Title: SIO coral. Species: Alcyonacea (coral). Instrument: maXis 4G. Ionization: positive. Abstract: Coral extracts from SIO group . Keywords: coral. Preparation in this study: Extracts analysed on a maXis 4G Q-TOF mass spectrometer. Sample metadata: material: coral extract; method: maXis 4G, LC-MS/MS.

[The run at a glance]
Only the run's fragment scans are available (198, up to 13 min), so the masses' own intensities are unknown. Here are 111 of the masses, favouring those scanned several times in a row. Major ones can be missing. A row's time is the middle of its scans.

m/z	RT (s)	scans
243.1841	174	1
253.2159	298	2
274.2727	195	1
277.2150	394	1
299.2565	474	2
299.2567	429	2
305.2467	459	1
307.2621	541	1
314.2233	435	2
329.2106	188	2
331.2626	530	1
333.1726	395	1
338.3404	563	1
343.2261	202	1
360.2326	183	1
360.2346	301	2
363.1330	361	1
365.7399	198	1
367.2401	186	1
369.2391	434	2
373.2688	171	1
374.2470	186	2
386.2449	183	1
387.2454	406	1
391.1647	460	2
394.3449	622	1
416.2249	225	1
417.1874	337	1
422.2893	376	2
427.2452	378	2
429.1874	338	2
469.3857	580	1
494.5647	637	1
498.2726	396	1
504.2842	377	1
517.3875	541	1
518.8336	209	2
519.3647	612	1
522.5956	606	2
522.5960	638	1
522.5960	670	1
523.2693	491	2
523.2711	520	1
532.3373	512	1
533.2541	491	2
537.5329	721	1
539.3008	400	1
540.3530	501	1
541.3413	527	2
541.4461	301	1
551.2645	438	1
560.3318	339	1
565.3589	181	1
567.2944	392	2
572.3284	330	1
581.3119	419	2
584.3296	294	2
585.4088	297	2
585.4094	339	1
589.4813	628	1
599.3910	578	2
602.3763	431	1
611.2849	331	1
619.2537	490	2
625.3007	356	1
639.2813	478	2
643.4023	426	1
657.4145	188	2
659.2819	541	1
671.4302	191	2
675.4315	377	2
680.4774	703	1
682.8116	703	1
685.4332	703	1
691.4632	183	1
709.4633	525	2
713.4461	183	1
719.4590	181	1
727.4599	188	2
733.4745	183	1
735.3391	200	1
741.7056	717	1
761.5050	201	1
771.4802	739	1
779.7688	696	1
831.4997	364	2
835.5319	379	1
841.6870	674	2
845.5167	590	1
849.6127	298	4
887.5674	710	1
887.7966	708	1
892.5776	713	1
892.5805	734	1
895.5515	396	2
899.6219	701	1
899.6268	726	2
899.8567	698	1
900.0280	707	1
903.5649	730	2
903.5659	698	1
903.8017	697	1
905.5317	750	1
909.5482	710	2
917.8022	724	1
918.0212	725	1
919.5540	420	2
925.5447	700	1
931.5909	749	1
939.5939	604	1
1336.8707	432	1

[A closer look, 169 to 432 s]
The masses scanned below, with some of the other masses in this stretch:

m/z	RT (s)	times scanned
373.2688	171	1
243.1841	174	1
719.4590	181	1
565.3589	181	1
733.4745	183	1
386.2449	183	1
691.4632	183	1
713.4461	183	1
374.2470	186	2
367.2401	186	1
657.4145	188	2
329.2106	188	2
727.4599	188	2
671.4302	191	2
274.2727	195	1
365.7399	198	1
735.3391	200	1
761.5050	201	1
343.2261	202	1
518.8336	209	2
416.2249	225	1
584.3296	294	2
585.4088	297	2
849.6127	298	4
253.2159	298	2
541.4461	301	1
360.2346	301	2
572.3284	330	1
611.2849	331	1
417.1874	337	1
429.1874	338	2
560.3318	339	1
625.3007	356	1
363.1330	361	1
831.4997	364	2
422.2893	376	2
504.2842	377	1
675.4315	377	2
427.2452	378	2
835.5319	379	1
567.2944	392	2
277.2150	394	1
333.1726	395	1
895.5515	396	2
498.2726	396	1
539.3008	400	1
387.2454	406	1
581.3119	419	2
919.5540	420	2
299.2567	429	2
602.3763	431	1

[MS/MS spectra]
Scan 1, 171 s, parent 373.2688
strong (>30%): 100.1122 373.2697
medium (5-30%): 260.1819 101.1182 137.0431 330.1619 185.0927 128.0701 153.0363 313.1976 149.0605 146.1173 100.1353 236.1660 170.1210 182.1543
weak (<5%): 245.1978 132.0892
Tentative formulas, best first: C19H37N2O5+, score 0.13. Small ions: 146.1173 C7H16NO2+, 100.1122 C6H14N+.

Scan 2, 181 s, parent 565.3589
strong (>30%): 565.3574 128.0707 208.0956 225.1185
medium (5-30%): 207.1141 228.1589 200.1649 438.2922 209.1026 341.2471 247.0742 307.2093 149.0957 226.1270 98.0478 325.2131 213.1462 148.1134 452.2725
Small ions: 149.0957 C10H13O+, 128.0707 C6H10NO2+.

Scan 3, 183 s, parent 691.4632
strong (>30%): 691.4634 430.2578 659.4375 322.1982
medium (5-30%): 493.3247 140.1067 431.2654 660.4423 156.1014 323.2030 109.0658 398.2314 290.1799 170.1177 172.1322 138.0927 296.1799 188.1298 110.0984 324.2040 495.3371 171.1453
Neutral losses: CH4O to 659.4375. Small ions: 170.1177 C9H16NO2+, 140.1067 C8H14NO+.

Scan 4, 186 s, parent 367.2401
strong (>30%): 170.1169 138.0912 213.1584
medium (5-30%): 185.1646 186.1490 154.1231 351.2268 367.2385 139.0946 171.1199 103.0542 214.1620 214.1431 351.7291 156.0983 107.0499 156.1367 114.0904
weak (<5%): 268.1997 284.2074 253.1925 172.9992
Tentative formulas, best first: C20H35N2O2S+, score 0.15. Small ions: 138.0912 C8H12NO+, 103.0542 C8H7+.

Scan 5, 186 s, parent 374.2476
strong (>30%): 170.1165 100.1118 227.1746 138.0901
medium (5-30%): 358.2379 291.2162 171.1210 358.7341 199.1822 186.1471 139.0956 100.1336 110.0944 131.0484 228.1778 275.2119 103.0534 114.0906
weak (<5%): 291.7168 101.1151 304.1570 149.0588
Small ions: 103.0534 C8H7+, 100.1118 C6H14N+.

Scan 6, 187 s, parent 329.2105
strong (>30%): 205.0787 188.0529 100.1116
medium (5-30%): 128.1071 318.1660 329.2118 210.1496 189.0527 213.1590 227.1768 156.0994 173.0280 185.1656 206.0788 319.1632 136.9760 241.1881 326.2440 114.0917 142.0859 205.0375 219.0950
Small ions: 128.1071 C7H14NO+, 114.0917 C6H12NO+, 100.1116 C6H14N+.

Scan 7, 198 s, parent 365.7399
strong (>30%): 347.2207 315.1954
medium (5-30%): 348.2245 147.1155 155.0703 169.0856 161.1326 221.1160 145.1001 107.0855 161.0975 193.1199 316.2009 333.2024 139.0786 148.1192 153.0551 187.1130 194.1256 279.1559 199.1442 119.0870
Small ions: 161.1326 C12H17+, 155.0703 C8H11O3+, 145.1001 C11H13+, 107.0855 C8H11+.

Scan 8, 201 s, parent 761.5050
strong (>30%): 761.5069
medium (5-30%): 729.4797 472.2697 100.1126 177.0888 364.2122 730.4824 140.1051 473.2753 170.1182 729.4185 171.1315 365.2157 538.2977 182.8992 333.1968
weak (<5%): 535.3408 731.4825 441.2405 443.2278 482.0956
Neutral losses: CH4O to 729.4797. Small ions: 100.1126 C6H14N+.

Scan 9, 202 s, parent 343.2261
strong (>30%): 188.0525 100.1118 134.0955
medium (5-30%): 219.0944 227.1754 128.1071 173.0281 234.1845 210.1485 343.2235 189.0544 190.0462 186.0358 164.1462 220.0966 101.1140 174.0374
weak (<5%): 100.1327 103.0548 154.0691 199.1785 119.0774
Small ions: 134.0955 C9H12N+, 128.1071 C7H14NO+, 100.1118 C6H14N+.

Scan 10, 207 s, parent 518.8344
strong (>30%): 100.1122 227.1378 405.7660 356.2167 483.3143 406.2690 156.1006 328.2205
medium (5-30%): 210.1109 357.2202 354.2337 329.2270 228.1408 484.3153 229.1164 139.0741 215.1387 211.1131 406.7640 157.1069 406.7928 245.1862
Small ions: 100.1122 C6H14N+.

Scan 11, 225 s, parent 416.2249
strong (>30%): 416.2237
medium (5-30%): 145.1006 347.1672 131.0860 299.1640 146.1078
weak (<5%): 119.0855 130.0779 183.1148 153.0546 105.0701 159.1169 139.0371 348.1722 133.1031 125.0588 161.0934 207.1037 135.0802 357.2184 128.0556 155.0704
Tentatively CC(=O)OC1CCC2(C)C(=CCC3C2CCC2(C)C3CC(N=C=S)C2C(C)=O)C1 (C24H33NO3S, [M+H]+). Confidence 0.51.
Structure candidates for C24H33NO3S [M+H]+, most likely first: CC(=O)OC1CCC2(C)C(=CCC3C2CCC2(C)C3CC(N=C=S)C2C(C)=O)C1 (0.51); other (0.49)
Annotated peaks: 105.0701 C8H9+; 119.0855 C9H11+; 125.0588 C7H9O2+; 130.0779 C10H10+•; 131.0860 C10H11+; 135.0802 C9H11O+; 145.1006 C11H13+; 146.1078 C11H14+•; 153.0546 C8H9O3+; 155.0704 C8H11O3+; 159.1169 C12H15+; 207.1037 C9H19O3S+; 299.1640 C19H23O3+; 347.1672 C20H27O3S+; 416.2237 precursor

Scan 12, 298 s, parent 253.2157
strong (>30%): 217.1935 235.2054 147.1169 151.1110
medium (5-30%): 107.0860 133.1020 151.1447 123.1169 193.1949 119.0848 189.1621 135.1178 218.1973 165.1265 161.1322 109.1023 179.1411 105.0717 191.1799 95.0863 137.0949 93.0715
Ion formula probably C16H29O2+. The call may need more than this one scan. Confidence 0.71.
Annotated peaks: 107.0860 C8H11+; 119.0848 C9H11+; 123.1169 C9H15+; 137.0949 C9H13O+; 151.1110 C10H15O+; 165.1265 C11H17O+; 193.1949 C14H25+; 217.1935 C16H25+; 235.2054 C16H27O+

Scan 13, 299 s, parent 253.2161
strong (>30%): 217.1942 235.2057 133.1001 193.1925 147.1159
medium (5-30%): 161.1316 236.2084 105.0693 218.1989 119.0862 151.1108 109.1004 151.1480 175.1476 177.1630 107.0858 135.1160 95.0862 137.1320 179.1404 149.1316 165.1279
Ion formula C16H29O2+; adduct and structure open. Confidence 1.00.
Annotated peaks: 95.0862 C7H11+; 105.0693 C8H9+; 107.0858 C8H11+; 109.1004 C8H13+; 133.1001 C10H13+; 135.1160 C10H15+; 137.1320 C10H17+; 149.1316 C11H17+; 151.1108 C10H15O+; 151.1480 C11H19+; 175.1476 C13H19+; 177.1630 C13H21+; 217.1942 C16H25+; 235.2057 C16H27O+

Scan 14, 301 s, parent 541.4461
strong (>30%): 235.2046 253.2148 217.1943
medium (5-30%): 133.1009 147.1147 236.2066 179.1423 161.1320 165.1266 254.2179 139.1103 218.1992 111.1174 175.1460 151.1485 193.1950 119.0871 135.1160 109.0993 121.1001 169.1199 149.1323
Ion formula probably C32H61O6+. Confidence 0.86.
Annotated peaks: 111.1174 C8H15+; 121.1001 C9H13+; 133.1009 C10H13+; 135.1160 C10H15+; 149.1323 C11H17+; 151.1485 C11H19+; 161.1320 C12H17+; 165.1266 C11H17O+; 179.1423 C12H19O+; 193.1950 C14H25+; 217.1943 C16H25+; 235.2046 C16H27O+; 253.2148 C16H29O2+

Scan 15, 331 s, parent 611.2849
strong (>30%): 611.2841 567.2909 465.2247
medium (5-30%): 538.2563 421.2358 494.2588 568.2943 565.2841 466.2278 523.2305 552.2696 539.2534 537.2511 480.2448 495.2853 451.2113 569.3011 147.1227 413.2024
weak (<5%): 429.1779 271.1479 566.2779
C35H39N4O6+; most likely C35H38N4O6 as [M+H]+. No structure assigned. Confidence 0.91. Likely class: Tetrapyrroles and derivatives.
Annotated peaks: 147.1227 C5H15N4O+; 271.1479 C21H19+; 429.1779 C26H25N2O4+; 523.2305 C31H31N4O4+; 537.2511 C34H35NO5+•; 538.2563 C34H36NO5+; 539.2534 C33H35N2O5+; 552.2696 C33H36N4O4+•; 611.2841 precursor

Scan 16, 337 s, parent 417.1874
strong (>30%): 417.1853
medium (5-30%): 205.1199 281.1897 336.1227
Ion formula probably C21H30NaO7+. Confidence 0.75.
Annotated peaks: 205.1199 C11H18NaO2+; 281.1897 C20H25O+; 417.1853 precursor

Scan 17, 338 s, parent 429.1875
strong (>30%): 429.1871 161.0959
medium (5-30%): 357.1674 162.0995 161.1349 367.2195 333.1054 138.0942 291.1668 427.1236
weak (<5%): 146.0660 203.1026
No annotation.

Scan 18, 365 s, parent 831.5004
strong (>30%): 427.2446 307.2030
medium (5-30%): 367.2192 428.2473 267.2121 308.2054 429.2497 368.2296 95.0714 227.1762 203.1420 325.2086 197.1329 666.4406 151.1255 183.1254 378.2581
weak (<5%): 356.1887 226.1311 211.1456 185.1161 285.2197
Ion formula C48H72NaO10+; adduct and structure open. Confidence 0.99.
Annotated peaks: 185.1161 C10H17O3+; 197.1329 C15H17+; 203.1420 C14H19O+; 285.2197 C20H29O+

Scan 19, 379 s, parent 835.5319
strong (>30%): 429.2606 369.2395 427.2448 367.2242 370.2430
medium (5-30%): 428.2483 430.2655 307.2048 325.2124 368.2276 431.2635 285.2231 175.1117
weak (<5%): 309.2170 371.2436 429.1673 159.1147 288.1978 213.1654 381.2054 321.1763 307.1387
Ion formula probably C48H76NaO10+. Confidence 0.81.
Annotated peaks: 175.1117 C12H15O+; 307.2048 C22H27O+; 309.2170 C20H30NaO+; 325.2124 C20H30NaO2+

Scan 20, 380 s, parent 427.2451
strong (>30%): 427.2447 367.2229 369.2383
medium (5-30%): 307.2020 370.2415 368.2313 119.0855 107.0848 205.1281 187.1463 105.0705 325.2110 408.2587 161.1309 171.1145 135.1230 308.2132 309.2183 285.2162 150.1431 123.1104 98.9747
Ion formula C24H36NaO5+; adduct and structure open. Confidence 0.94.
Annotated peaks: 105.0705 C8H9+; 107.0848 C8H11+; 119.0855 C9H11+; 307.2020 C20H28NaO+; 309.2183 C20H30NaO+; 325.2110 C20H30NaO2+; 367.2229 C22H32NaO3+; 368.2313 C22H33NaO3+•; 369.2383 C22H34NaO3+; 427.2447 precursor

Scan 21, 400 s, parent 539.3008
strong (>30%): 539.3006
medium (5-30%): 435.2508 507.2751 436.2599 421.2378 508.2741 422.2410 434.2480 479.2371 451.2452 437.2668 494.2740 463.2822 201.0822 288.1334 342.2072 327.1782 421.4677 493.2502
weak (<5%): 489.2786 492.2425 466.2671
Neutral losses: CH4O to 507.2751.

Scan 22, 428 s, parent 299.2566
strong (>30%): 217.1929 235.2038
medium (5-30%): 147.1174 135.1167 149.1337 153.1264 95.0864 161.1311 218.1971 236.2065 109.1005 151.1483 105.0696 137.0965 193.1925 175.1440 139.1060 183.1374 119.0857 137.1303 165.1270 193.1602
Ion formula probably C18H35O3+.

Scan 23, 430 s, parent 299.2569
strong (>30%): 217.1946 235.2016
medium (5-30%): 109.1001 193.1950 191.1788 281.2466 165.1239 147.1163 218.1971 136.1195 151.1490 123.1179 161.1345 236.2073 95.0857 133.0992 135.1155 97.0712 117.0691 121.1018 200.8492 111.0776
Ion formula C18H35O3+; adduct and structure open. Confidence 0.98.
Annotated peaks: 95.0857 C7H11+; 109.1001 C8H13+; 117.0691 C9H9+; 121.1018 C9H13+; 135.1155 C10H15+; 147.1163 C11H15+; 193.1950 C14H25+; 217.1946 C16H25+; 281.2466 C18H33O2+

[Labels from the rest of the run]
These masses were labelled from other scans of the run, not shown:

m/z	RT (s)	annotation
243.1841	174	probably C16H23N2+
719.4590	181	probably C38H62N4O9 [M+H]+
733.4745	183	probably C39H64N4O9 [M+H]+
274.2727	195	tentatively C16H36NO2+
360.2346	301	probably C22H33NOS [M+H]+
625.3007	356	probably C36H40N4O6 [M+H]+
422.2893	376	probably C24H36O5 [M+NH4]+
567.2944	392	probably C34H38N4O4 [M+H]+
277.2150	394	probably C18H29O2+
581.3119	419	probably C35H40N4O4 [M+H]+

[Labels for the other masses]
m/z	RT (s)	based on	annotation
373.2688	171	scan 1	unknown
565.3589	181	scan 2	unknown
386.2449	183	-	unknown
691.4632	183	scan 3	unknown
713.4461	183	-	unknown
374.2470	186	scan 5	unknown
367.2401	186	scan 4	unknown
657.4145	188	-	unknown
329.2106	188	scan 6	unknown
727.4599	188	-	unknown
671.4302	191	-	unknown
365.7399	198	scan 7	unknown
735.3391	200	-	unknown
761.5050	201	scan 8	unknown
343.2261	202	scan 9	unknown
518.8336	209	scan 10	unknown
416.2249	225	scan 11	tentatively CC(=O)OC1CCC2(C)C(=CCC3C2CCC2(C)C3CC(N=C=S)C2C(C)=O)C1, C24H33NO3S [M+H]+
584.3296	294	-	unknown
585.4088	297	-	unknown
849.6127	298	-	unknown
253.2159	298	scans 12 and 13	tentatively C16H29O2+
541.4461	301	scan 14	tentatively C32H61O6+
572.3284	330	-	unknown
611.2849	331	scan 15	probably C35H38N4O6 [M+H]+
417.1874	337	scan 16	tentatively C21H30NaO7+
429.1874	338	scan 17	unknown
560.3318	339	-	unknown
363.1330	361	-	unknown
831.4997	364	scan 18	C48H72NaO10+
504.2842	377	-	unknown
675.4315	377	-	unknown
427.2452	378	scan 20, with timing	probably [M+Na]+ of the molecule that gives 422.2893 (C24H36O5)
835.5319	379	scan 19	tentatively C48H76NaO10+
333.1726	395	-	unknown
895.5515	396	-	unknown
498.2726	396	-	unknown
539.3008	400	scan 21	unknown
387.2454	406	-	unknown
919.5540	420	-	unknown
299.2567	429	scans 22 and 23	tentatively C18H35O3+
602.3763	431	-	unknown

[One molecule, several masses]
- At 376 s, 2 masses probably come from one molecule, C24H36O5: 422.2893 [M+NH4]+ and 427.2452 [M+Na]+.